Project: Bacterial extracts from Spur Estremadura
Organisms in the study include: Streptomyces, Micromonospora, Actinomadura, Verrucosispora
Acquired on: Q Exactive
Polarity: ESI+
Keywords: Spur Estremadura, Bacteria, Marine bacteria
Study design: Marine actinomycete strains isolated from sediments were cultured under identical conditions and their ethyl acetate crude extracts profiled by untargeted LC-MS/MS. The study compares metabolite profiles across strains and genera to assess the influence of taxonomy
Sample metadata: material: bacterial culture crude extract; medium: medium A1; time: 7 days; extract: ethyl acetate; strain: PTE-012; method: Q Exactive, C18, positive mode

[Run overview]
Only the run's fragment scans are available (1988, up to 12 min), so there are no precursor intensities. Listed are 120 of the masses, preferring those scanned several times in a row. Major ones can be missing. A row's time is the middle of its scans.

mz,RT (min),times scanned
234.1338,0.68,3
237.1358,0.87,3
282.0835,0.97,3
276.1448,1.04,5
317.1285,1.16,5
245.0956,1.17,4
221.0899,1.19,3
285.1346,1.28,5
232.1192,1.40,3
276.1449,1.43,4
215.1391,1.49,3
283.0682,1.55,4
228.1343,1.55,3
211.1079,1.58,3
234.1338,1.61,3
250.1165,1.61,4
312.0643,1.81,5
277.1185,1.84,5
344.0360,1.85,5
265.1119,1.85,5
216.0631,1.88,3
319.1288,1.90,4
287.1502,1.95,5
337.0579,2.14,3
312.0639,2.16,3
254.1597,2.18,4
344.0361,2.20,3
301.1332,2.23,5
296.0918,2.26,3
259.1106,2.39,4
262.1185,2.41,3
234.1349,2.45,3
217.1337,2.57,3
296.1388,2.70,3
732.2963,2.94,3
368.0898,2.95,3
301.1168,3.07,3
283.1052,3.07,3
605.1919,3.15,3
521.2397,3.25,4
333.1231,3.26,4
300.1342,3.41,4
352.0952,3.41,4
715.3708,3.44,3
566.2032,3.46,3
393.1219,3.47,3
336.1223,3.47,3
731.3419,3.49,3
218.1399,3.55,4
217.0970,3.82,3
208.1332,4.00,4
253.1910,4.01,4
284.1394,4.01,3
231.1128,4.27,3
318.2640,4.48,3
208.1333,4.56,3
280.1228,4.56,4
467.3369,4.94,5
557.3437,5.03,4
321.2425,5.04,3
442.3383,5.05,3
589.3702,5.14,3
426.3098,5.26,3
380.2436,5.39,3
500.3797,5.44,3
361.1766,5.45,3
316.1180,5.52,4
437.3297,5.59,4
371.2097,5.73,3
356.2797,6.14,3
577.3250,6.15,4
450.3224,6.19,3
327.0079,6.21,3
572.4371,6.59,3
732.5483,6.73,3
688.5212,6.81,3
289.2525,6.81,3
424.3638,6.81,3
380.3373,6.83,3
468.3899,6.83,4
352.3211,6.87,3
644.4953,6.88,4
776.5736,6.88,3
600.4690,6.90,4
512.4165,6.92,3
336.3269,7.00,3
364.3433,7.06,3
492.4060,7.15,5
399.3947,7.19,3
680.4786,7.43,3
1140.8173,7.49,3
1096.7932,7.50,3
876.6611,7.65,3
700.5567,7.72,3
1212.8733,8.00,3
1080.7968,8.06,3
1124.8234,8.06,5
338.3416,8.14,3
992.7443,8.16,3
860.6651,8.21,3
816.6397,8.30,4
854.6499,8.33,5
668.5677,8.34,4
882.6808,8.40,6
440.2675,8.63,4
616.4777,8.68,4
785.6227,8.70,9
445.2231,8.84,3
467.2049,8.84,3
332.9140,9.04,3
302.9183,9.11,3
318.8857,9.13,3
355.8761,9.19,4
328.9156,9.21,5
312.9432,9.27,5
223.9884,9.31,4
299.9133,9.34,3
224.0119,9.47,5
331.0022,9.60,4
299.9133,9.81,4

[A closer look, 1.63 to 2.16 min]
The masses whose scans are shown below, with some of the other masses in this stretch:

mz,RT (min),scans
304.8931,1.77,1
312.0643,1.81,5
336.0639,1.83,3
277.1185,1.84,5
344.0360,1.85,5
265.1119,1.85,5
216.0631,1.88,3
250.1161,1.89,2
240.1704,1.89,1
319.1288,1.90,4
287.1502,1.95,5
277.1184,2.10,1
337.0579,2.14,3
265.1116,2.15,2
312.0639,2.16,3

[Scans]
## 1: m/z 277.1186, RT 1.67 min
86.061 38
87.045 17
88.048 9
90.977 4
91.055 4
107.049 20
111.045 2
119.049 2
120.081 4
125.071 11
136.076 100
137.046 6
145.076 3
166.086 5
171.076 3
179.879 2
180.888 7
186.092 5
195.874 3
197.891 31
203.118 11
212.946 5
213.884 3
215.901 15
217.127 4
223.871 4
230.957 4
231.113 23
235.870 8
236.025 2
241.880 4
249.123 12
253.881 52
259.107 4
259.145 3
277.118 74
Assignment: Tentatively cyclo(3-Hydroxy-Pro-Tyr), O=C1NC(Cc2ccc(O)cc2)C(=O)N2CC(O)CC12 or a related isomer (C14H16N2O4, [M+H]+). Confidence 0.61. Class: Carboxylic acids and derivatives.
Annotated peaks:
  86.061 C4H8NO+
  87.045 C4H7O2+
  107.049 C7H7O+
  125.071 C6H9N2O+
  136.076 C8H10NO+
  166.086 C9H12NO2+
  186.092 C12H12NO+ (C2H5NO3 lost)
  203.118 C12H15N2O+ (C2H2O3 lost)
  231.113 C13H15N2O2+ (CH2O2 lost)
  249.123 C13H17N2O3+ (CO lost)
  277.118 C14H17N2O4+ precursor

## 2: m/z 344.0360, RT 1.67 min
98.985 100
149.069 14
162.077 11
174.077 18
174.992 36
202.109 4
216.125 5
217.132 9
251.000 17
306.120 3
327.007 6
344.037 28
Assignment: Likely formula C9H18Cl3O4P ([M+NH4]+, ion C9H22Cl3NO4P+).

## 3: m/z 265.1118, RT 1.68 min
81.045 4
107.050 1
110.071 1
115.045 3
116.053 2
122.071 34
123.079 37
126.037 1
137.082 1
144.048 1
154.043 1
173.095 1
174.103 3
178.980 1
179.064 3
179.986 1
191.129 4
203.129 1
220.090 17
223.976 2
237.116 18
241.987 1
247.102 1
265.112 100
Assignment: The ion is C12H17N4OS+. Confidence 0.93.
Annotated peaks:
  81.045 C4H5N2+
  116.053 C5H10NS+
  122.071 C6H8N3+
  123.079 C6H9N3+•
  174.103 C10H12N3+ (C2H5NOS lost)
  179.064 C9H11N2S+ (C3H6N2O lost)
  191.129 C10H15N4+ (C2H2OS lost)
  220.090 C11H14N3S+ (CH3NO lost)
  237.116 C11H17N4S+ (CO lost)
  265.112 C12H17N4OS+ precursor

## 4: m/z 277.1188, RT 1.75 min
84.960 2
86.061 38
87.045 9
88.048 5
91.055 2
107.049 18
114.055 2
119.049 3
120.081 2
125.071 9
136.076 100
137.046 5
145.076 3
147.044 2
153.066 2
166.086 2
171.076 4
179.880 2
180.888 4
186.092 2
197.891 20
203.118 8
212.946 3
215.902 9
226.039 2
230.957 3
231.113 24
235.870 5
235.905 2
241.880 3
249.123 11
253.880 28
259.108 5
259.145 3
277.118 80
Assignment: Tentatively cyclo(3-Hydroxy-Pro-Tyr), O=C1NC(Cc2ccc(O)cc2)C(=O)N2CC(O)CC12 or a related isomer (C14H16N2O4, [M+H]+). Confidence 0.62. Class: Carboxylic acids and derivatives.
Annotated peaks:
  86.061 C4H8NO+
  87.045 C4H7O2+
  107.049 C7H7O+
  125.071 C6H9N2O+
  136.076 C8H10NO+
  171.076 C7H11N2O3+
  203.118 C12H15N2O+ (C2H2O3 lost)
  231.113 C13H15N2O2+ (CH2O2 lost)
  249.123 C13H17N2O3+ (CO lost)
  259.108 C14H15N2O3+ (H2O lost)
  277.118 C14H17N2O4+ precursor

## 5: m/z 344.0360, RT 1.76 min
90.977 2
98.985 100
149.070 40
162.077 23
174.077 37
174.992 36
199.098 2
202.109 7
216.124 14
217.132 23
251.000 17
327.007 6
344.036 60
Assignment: Tentative composition C9H22Cl3NO4P+. A better scan would help confirm this.

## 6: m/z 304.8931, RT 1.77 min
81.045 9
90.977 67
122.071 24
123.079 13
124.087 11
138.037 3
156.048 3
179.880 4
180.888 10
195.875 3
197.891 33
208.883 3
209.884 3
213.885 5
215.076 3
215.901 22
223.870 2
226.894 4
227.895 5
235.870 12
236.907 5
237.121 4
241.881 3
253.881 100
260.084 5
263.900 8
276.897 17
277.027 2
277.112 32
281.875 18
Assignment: Reads as inorganic or metal-containing ion. Confidence 0.80.

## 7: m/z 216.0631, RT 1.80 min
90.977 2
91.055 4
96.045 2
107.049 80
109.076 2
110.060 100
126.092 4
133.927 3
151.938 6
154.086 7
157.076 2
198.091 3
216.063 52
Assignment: Tentatively actarit, CC(=O)Nc1ccc(CC(=O)O)cc1 or a related isomer (C10H11NO3, [M+Na]+). Confidence 0.52. Class: Benzene and substituted derivatives.
Ranked candidates for C10H11NO3 [M+Na]+:
  0.47 actarit, CC(=O)Nc1ccc(CC(=O)O)cc1
  0.53 not listed
Annotated peaks:
  91.055 C7H7+
  107.049 C7H7O+
  110.060 C6H8NO+
  216.063 C10H11NNaO3+ precursor

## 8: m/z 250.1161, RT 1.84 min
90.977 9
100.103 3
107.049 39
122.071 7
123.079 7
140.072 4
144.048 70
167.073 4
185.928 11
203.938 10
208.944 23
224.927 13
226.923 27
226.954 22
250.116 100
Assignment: Tentative composition C10H17N3NaO3+. This ion alone may not settle the call. Some main peaks are unassigned, so the spectrum may be mixed.

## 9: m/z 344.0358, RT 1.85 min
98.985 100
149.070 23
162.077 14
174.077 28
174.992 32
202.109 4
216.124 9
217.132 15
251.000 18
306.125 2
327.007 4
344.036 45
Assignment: Tentative composition C9H22Cl3NO4P+. A better scan would help confirm this.

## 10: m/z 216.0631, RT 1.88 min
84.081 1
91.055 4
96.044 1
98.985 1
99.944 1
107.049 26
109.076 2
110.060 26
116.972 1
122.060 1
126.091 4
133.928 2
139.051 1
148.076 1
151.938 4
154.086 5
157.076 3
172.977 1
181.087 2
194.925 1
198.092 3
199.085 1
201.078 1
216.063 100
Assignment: Tentatively actarit, CC(=O)Nc1ccc(CC(=O)O)cc1 or a related isomer (C10H11NO3, [M+Na]+). Confidence 0.52. Class: Benzene and substituted derivatives.
Ranked candidates for C10H11NO3 [M+Na]+:
  0.47 actarit, CC(=O)Nc1ccc(CC(=O)O)cc1
  0.53 not listed
Annotated peaks:
  91.055 C7H7+
  96.044 C5H6NO+
  107.049 C7H7O+
  110.060 C6H8NO+
  122.060 C7H8NO+ (C3H3NaO2 lost)
  148.076 C9H10NO+ (CHNaO2 lost)
  216.063 C10H11NNaO3+ precursor

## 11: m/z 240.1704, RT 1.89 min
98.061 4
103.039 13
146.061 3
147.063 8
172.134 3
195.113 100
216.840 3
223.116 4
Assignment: Tentative composition C12H22N3O2+. Confidence 0.74.
Annotated peaks:
  98.061 C5H8NO+
  195.113 C10H15N2O2+ (C2H7N lost)

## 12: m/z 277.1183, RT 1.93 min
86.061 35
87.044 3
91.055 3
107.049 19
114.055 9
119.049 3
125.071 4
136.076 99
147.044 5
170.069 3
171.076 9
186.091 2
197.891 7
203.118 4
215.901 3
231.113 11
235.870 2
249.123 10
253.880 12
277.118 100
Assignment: The ion is C14H17N2O4+. Confidence 1.00. Class: Carboxylic acids and derivatives.
Annotated peaks:
  86.061 C4H8NO+
  107.049 C7H7O+
  114.055 C5H8NO2+
  125.071 C6H9N2O+
  136.076 C8H10NO+
  147.044 C9H7O2+
  171.076 C7H11N2O3+
  203.118 C12H15N2O+ (C2H2O3 lost)
  231.113 C13H15N2O2+ (CH2O2 lost)
  249.123 C13H17N2O3+ (CO lost)
  277.118 C14H17N2O4+ precursor

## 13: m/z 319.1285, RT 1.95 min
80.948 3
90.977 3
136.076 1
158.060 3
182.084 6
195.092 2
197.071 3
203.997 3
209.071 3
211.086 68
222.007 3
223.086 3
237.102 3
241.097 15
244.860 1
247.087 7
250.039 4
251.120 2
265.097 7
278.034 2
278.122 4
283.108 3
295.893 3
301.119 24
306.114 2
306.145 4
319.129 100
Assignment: Likely formula C16H18N2O5 ([M+H]+, ion C16H19N2O5+). Confidence 0.97.
Ranked candidates for C16H18N2O5 [M+H]+:
  0.16 1-(1H-perimidin-2-yl)pentane-1,2,3,4,5-pentol, OCC(O)C(O)C(O)C(O)C1=Nc2cccc3cccc(c23)N1
  0.13 1-(9H-pyrido[3,4-b]indol-1-yl)pentane-1,2,3,4,5-pentol, OCC(O)C(O)C(O)C(O)c1nccc2c1[nH]c1ccccc12 (in silico)
  0.13 1-(1H-benzo[f]benzimidazol-2-yl)pentane-1,2,3,4,5-pentol, OCC(O)C(O)C(O)C(O)c1nc2cc3ccccc3cc2[nH]1
  0.06 OCc1cc2c([nH]c3ccccc32)c(C(O)C(O)C(O)CO)n1
  0.52 not listed
Annotated peaks:
  158.060 C10H8NO+
  209.071 C13H9N2O+
  211.086 C13H11N2O+
  223.086 C14H11N2O+
  237.102 C15H13N2O+
  241.097 C14H13N2O2+ (C2H6O3 lost)
  247.087 C16H11N2O+
  265.097 C16H13N2O2+ (3 H2O lost)
  283.108 C16H15N2O3+ (2 H2O lost)
  301.119 C16H17N2O4+ (H2O lost)
  319.129 C16H19N2O5+ precursor

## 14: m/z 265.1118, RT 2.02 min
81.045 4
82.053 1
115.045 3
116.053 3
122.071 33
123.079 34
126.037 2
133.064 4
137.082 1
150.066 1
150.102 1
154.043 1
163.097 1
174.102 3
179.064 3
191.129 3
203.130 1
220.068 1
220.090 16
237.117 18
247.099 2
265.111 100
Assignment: The ion is C12H17N4OS+. Confidence 0.93.
Annotated peaks:
  81.045 C4H5N2+
  116.053 C5H10NS+
  122.071 C6H8N3+
  123.079 C6H9N3+•
  126.037 C6H8NS+
  133.064 C7H7N3+•
  137.082 C6H9N4+
  154.043 C6H8N3S+
  174.102 C10H12N3+ (C2H5NOS lost)
  179.064 C9H11N2S+ (C3H6N2O lost)
  191.129 C10H15N4+ (C2H2OS lost)
  220.090 C11H14N3S+ (CH3NO lost)
  237.117 C11H17N4S+ (CO lost)
  265.111 C12H17N4OS+ precursor

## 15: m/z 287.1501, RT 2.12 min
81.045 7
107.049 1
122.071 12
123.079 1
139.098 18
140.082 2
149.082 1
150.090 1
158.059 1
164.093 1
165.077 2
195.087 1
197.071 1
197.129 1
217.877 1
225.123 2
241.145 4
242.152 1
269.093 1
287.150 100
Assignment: Likely formula C15H18N4O2 ([M+H]+, ion C15H19N4O2+). Confidence 0.94.
Ranked candidates for C15H18N4O2 [M+H]+:
  0.23 Cc1ncc(CNC(=O)C(O)Cc2ccccc2)c(N)n1 (in silico)
  0.77 not listed
Annotated peaks:
  81.045 C4H5N2+
  122.071 C6H8N3+
  139.098 C6H11N4+
  140.082 C6H10N3O+
  158.059 C10H8NO+
  165.077 C7H9N4O+
  197.071 C12H9N2O+ (C3H10N2O lost)
  241.145 C14H17N4+ (CH2O2 lost)
  287.150 C15H19N4O2+ precursor

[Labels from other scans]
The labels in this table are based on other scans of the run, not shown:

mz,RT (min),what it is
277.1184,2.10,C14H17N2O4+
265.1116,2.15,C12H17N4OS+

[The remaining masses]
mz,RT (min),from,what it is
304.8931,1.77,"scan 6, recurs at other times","probably an inorganic or metal-containing ion (perhaps background, or a peak's tail)"
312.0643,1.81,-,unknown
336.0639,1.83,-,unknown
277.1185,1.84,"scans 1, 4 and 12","tentatively cyclo(3-Hydroxy-Pro-Tyr) or an isomer, C14H16N2O4 [M+H]+"
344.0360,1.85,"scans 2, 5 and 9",probably C9H18Cl3O4P [M+NH4]+
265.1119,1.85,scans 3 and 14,C12H17N4OS+
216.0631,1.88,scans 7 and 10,"tentatively actarit or an isomer, C10H11NO3 [M+Na]+"
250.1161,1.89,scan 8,tentatively C10H17N3NaO3+ (the spectrum may be mixed)
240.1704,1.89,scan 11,tentatively C12H22N3O2+
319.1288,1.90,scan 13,probably C16H18N2O5 [M+H]+
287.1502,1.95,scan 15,probably C15H18N4O2 [M+H]+
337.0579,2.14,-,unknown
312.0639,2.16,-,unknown